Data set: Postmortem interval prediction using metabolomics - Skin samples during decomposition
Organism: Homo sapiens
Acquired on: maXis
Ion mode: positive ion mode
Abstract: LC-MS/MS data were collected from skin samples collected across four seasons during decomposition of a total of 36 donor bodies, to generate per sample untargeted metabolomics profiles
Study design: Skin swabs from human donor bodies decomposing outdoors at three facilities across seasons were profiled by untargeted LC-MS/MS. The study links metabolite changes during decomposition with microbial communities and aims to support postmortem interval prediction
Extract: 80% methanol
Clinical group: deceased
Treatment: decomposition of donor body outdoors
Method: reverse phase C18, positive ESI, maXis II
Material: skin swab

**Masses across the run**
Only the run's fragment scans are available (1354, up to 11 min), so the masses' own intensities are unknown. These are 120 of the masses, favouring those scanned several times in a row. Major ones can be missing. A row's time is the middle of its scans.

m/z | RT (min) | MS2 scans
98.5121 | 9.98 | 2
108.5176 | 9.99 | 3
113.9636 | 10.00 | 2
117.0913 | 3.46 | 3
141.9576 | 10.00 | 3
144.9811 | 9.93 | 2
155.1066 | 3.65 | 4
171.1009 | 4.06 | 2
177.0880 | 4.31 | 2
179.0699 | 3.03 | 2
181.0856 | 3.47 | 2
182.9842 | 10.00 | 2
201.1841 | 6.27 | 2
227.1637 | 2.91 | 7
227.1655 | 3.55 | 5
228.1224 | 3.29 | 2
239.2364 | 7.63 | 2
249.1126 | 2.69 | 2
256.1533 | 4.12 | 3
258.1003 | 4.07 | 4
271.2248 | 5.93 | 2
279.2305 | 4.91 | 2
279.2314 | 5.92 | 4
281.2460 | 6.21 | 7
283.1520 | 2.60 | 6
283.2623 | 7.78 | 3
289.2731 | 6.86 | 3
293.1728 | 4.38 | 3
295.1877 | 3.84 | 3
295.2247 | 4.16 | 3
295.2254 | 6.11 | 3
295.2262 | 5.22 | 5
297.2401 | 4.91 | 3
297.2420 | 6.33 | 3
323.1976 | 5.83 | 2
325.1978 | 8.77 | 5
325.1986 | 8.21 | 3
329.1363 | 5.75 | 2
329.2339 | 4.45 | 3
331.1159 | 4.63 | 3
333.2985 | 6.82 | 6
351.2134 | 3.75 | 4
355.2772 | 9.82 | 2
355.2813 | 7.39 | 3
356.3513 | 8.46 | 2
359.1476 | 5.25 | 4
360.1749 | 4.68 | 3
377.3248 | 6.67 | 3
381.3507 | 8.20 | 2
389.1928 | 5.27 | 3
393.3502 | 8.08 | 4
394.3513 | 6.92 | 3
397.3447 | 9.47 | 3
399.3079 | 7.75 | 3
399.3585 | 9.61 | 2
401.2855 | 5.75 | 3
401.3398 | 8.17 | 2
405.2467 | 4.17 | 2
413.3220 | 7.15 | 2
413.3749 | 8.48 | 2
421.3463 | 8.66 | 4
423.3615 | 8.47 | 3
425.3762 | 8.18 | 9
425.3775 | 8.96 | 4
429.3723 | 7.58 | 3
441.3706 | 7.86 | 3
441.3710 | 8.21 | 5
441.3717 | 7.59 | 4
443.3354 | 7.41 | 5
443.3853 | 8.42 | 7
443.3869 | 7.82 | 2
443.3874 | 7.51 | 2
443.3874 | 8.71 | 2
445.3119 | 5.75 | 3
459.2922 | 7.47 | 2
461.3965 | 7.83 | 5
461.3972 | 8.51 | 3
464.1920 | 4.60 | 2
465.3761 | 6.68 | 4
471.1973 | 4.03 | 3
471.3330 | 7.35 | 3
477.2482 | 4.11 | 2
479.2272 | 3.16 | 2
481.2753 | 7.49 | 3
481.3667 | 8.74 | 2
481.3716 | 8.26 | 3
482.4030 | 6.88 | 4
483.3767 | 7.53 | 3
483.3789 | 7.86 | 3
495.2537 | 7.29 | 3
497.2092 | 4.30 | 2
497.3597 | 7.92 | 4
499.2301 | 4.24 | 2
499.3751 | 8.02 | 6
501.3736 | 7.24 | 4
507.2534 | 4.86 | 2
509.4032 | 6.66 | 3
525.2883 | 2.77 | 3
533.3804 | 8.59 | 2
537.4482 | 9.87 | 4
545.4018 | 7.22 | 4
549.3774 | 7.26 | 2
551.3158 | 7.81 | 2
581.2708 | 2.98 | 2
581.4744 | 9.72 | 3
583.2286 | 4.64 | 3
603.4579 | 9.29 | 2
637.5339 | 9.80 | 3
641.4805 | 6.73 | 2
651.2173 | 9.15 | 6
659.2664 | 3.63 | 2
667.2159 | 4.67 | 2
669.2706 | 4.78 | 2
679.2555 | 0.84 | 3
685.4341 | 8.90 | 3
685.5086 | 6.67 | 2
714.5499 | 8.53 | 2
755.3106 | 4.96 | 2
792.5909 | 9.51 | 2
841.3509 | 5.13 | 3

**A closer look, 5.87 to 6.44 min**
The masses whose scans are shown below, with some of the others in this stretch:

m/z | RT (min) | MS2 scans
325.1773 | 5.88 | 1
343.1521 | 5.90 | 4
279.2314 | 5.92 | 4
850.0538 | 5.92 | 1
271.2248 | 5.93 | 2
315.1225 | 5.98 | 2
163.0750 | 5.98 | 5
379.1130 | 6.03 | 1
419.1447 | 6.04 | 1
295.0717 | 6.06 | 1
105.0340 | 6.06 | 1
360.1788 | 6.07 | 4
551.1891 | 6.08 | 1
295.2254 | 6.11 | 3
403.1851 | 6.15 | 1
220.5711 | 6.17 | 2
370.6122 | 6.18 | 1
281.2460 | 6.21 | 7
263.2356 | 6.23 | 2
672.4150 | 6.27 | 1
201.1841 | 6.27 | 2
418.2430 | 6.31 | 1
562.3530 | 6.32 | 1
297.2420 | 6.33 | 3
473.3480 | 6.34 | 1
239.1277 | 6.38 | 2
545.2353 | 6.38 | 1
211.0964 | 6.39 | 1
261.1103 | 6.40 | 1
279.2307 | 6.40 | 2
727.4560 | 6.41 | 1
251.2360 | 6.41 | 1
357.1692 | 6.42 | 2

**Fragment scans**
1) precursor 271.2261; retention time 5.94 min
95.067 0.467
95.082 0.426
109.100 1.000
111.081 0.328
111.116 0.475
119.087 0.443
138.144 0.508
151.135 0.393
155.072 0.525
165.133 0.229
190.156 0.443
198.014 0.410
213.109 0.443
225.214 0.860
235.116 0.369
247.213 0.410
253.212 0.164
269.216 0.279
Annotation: Best ion formula, uncertain: C16H31O3+. This scan alone may not settle the call. Some main peaks are unassigned, so the spectrum may be mixed.

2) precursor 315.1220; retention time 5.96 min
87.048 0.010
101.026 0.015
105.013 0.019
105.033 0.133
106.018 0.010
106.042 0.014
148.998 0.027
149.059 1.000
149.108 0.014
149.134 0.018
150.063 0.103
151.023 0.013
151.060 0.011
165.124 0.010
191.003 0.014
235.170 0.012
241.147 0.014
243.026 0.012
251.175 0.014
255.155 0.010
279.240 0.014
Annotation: Likely Diethylene glycol dibenzoate, O=C(OCCOCCOC(=O)c1ccccc1)c1ccccc1 (C18H18O5, [M+H]+). This scan alone may not settle the call.
Fragment ions: 105.033 C7H5O+ benzoyl; 149.059 C9H9O2+ (*CCOC(=O)c1ccccc1)
Ranked candidates for C18H18O5 [M+H]+: Diethylene glycol dibenzoate, O=C(OCCOCCOC(=O)c1ccccc1)c1ccccc1 (0.86); other (0.14)

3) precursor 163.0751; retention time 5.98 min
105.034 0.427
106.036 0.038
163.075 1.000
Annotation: Composition C10H11O2+; not identified further. Possibly formed in the source.
Fragment ions: 105.034 C7H5O+; 163.075 C10H11O2+ (precursor)

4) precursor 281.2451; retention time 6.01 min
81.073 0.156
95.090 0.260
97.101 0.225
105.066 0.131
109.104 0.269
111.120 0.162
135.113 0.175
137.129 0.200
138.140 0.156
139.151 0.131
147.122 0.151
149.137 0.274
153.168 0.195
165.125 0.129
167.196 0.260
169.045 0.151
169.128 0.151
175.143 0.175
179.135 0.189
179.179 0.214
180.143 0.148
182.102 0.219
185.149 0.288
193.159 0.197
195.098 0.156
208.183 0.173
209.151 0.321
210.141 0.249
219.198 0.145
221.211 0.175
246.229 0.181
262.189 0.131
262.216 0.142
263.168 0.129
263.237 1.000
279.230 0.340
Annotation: Best ion formula, uncertain: C18H33O2+. Some main peaks are unassigned, so the spectrum may be mixed.

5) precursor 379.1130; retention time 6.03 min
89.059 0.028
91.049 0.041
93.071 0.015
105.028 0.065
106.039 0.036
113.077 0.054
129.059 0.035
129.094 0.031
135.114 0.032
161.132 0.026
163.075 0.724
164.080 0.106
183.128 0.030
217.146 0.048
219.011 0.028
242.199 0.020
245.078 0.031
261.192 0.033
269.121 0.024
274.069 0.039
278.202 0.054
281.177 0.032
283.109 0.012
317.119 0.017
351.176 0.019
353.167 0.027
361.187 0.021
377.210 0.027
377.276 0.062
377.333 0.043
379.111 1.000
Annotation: Ion C20H20NaO6+, likely [M+Na]+ of C20H20O6; structure open. Likely class: Benzene and substituted derivatives. This scan alone may not settle the call.
Fragment ions: 163.075 C10H11O2+; 245.078 C12H14NaO4+; 379.111 C20H20NaO6+ (precursor)

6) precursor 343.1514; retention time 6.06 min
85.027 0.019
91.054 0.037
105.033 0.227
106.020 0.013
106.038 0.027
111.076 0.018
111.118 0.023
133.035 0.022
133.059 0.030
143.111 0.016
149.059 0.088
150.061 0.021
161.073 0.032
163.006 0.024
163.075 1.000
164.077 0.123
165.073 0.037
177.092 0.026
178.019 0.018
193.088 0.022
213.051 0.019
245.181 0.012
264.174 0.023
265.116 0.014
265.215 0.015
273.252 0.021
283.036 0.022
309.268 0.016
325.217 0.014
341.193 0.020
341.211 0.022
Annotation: [M+H]+ of C20H22O5; best candidate, uncertain: Di(propylene glycol) dibenzoate, CC(COCC(C)OC(=O)c1ccccc1)OC(=O)c1ccccc1. Likely class: Benzene and substituted derivatives.
Fragment ions: 105.033 C7H5O+; 149.059 C9H9O2+; 163.075 C10H11O2+
Ranked candidates for C20H22O5 [M+H]+: Di(propylene glycol) dibenzoate, CC(COCC(C)OC(=O)c1ccccc1)OC(=O)c1ccccc1 (0.59); 2-(2-benzoyloxypropoxy)propyl benzoate, CC(COC(=O)c1ccccc1)OCC(C)OC(=O)c1ccccc1 (0.11); 3-(3-benzoyloxypropoxy)propyl benzoate, O=C(OCCCOCCCOC(=O)c1ccccc1)c1ccccc1 (0.10); 2-(1-benzoyloxypropan-2-yloxy)propyl benzoate, CC(COC(=O)c1ccccc1)OC(C)COC(=O)c1ccccc1 (0.09); other (0.11)

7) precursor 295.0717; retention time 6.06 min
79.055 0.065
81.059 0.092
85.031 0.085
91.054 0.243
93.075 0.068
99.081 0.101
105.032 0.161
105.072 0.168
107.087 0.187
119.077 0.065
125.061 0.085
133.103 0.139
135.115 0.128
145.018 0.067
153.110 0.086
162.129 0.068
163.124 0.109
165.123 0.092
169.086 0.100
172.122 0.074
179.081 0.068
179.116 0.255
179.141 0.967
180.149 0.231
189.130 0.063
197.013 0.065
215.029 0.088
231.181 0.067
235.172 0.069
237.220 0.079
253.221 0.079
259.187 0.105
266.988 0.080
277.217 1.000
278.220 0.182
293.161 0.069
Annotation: Small ions: 107.087 C8H11+, 79.055 C6H7+.

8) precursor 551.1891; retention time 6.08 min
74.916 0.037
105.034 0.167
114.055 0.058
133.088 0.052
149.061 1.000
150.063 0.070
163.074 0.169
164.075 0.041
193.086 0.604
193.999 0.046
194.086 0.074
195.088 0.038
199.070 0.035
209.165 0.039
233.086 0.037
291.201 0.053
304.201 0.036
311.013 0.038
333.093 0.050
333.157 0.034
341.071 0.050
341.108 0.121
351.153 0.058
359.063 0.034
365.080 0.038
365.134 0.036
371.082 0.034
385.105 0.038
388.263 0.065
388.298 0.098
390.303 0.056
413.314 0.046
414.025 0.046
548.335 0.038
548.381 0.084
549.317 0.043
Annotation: Ion C30H31O10+, likely [M+H]+ of C30H30O10; structure open. This scan alone may not settle the call.
Fragment ions: 105.034 C7H5O+; 149.061 C9H9O2+; 163.074 C10H11O2+; 193.086 C11H13O3+
Ranked candidates for C30H30O10 [M+H]+: O=C(OCCOCCOC(=O)c1ccccc1C(=O)OCCOCCOC(=O)c1ccccc1)c1ccccc1 (in silico) (0.14); other (0.86)

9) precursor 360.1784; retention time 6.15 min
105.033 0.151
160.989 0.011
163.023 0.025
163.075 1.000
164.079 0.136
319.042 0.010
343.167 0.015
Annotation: [M+NH4]+ of C20H22O5; best candidate, uncertain: Di(propylene glycol) dibenzoate, CC(COCC(C)OC(=O)c1ccccc1)OC(=O)c1ccccc1. Likely class: Benzene and substituted derivatives.
Fragment ions: 105.033 C7H5O+; 163.075 C10H11O2+
Ranked candidates for C20H22O5 [M+NH4]+: Di(propylene glycol) dibenzoate, CC(COCC(C)OC(=O)c1ccccc1)OC(=O)c1ccccc1 (0.63); 2-(2-benzoyloxypropoxy)propyl benzoate, CC(COC(=O)c1ccccc1)OCC(C)OC(=O)c1ccccc1 (0.14); 2-(1-benzoyloxypropan-2-yloxy)propyl benzoate, CC(COC(=O)c1ccccc1)OC(C)COC(=O)c1ccccc1 (0.06); 3-(3-benzoyloxypropoxy)propyl benzoate, O=C(OCCCOCCCOC(=O)c1ccccc1)c1ccccc1 (0.04); other (0.13)

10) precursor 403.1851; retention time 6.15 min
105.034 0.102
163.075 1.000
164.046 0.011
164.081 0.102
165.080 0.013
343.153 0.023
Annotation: Best ion formula, uncertain: C21H27N2O6+.
Fragment ions: 105.034 C7H5O+; 163.075 C10H11O2+

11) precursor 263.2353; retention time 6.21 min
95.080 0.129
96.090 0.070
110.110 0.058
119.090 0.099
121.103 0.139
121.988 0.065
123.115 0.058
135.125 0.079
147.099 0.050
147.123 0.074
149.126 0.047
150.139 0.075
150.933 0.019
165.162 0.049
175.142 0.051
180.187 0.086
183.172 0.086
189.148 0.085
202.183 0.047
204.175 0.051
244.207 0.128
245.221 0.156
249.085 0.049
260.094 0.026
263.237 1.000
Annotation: Composition C18H31O+; not identified further. This scan alone may not settle the call.

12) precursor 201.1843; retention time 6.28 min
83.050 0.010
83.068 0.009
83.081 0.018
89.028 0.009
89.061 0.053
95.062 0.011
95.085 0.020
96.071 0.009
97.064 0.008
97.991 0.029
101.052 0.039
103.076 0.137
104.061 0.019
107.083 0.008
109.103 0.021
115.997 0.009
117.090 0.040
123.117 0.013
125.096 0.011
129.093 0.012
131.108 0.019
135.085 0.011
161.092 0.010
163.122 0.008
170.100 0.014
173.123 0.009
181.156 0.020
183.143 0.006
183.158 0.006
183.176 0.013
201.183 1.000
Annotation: Ion C12H25O2+, likely [M+H]+ of C12H24O2; structure open.
Fragment ions: 83.050 C5H7O+; 95.085 C7H11+; 97.064 C6H9O+; 103.076 C5H11O2+; 117.090 C6H13O2+; 123.117 C9H15+; 129.093 C7H13O2+; 131.108 C7H15O2+; 183.176 C12H23O+; 201.183 C12H25O2+ (precursor)
Ranked candidates for C12H24O2 [M+H]+: Dodecanoic acid, CCCCCCCCCCCC(=O)O (0.24); Decyl acetate, CCCCCCCCCCOC(C)=O (0.21); Methyl undecanoate, CCCCCCCCCCC(=O)OC (0.11); other (0.44)

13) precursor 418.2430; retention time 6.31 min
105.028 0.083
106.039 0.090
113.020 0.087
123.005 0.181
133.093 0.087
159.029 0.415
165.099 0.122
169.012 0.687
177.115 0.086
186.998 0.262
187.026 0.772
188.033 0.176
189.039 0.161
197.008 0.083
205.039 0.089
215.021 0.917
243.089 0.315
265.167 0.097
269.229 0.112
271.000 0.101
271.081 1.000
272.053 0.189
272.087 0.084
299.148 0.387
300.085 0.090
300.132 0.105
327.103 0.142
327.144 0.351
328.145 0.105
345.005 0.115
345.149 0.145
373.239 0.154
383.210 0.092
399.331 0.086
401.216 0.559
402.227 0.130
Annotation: Composition C20H36NO8+; not identified further.

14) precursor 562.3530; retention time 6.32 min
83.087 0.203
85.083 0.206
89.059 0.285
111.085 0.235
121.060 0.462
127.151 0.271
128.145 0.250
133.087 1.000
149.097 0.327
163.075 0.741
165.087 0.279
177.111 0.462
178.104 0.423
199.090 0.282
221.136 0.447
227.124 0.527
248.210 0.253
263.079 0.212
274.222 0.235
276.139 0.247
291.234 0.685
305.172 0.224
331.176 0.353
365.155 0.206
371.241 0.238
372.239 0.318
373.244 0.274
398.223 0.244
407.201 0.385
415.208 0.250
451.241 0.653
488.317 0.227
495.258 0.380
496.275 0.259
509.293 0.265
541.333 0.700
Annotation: Small ions: 89.059 C4H9O2+, 83.087 C6H11+. Possible markers: 89.059 (polyethylene glycol unit).

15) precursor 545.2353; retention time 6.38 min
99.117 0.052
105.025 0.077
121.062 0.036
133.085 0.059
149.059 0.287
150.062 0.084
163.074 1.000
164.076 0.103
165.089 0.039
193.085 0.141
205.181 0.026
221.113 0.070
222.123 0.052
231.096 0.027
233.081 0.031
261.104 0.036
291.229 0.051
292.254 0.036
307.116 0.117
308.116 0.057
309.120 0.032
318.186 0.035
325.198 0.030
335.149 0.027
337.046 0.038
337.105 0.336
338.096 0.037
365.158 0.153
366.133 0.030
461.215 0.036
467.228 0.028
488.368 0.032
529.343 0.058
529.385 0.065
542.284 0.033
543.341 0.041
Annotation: Ion C29H37O10+, likely [M+H]+ of C29H36O10; structure open. This ion alone may not settle the call.
Fragment ions: 99.117 C7H15+; 133.085 C6H13O3+; 149.059 C9H9O2+; 163.074 C10H11O2+; 193.085 C11H13O3+; 307.116 C16H19O6+; 337.105 C20H17O5+

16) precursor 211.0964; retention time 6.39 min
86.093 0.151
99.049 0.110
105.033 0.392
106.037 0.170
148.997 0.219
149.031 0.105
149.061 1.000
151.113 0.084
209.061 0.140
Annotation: Likely 2-(2-Hydroxyethoxy)ethyl benzoate, O=C(OCCOCCO)c1ccccc1 (C11H14O4, [M+H]+). Likely class: Benzene and substituted derivatives. This scan alone may not settle the call.
Fragment ions: 105.033 C7H5O+ benzoyl; 149.061 C9H9O2+ (*CCOC(=O)c1ccccc1)
Ranked candidates for C11H14O4 [M+H]+: 2-(2-Hydroxyethoxy)ethyl benzoate, O=C(OCCOCCO)c1ccccc1 (0.77); other (0.23)

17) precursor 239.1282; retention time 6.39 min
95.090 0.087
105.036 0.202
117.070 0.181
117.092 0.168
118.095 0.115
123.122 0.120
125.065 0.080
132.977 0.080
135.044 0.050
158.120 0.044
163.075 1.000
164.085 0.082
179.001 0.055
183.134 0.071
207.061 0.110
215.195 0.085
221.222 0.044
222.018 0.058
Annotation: Ion C13H19O4+, likely [M+H]+ of C13H18O4; structure open. Likely class: Benzene and substituted derivatives. This scan alone may not settle the call.
Fragment ions: 117.070 C9H9+; 117.092 C6H13O2+; 135.044 C8H7O2+; 163.075 C10H11O2+

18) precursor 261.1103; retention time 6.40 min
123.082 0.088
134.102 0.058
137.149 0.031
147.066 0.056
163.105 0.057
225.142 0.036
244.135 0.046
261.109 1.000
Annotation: Composition C13H18NaO4+; not identified further. This ion alone may not settle the call.

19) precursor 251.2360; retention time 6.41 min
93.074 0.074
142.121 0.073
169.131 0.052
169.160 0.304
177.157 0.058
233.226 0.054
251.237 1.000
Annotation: Best ion formula, uncertain: C17H31O+.
Fragment ions: 169.160 C11H21O+; 233.226 C17H29+; 251.237 C17H31O+ (precursor)
Ranked candidates for C17H30O [M+H]+: 2-cyclohexyl-1-pentylcyclohex-2-en-1-ol, CCCCCC1(O)CCCC=C1C1CCCCC1 (0.11); 2-cyclohexyl-5-(4-methylpentyl)cyclopentan-1-one, CC(C)CCCC1CCC(C2CCCCC2)C1=O (0.03); other (0.86)

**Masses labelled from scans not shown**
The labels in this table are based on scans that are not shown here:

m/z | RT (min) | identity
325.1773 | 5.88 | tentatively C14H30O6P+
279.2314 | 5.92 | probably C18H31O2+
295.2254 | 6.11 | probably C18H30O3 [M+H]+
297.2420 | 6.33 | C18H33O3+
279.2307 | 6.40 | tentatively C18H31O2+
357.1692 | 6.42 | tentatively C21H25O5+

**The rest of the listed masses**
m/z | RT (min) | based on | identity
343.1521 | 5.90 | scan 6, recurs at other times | tentatively Di(propylene glycol) dibenzoate, C20H22O5 [M+H]+, usually a lab contaminant (perhaps background, or a peak's tail)
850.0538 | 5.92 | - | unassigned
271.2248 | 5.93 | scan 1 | tentatively C16H31O3+ (the spectrum may be mixed)
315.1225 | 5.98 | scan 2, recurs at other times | likely Diethylene glycol dibenzoate, C18H18O5 [M+H]+, usually a lab contaminant (perhaps background, or a peak's tail)
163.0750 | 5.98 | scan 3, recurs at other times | C10H11O2+ (perhaps background, or a peak's tail)
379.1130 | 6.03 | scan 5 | probably C20H20O6 [M+Na]+
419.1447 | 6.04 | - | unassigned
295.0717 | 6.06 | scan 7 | unassigned
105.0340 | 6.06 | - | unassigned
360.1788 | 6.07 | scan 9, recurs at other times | tentatively Di(propylene glycol) dibenzoate, C20H22O5 [M+NH4]+, usually a lab contaminant (perhaps background, or a peak's tail)
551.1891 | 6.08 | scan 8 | probably C30H30O10 [M+H]+
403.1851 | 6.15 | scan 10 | tentatively C21H27N2O6+
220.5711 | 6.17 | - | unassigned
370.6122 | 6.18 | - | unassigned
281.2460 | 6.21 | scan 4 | tentatively C18H33O2+ (the spectrum may be mixed)
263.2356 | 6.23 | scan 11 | probably C18H31O+
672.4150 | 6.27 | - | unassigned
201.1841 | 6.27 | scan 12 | probably C12H24O2 [M+H]+
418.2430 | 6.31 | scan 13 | probably C20H36NO8+
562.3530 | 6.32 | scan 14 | unassigned
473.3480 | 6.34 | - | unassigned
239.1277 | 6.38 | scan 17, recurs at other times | probably C13H18O4 [M+H]+ (perhaps background, or a peak's tail)
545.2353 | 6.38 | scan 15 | probably C29H36O10 [M+H]+
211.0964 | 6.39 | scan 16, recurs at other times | likely 2-(2-Hydroxyethoxy)ethyl benzoate, C11H14O4 [M+H]+, usually a lab contaminant (perhaps background, or a peak's tail)
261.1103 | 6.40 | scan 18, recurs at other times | probably C13H18NaO4+ (perhaps background, or a peak's tail)
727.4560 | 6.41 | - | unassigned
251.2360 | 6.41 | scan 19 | tentatively C17H31O+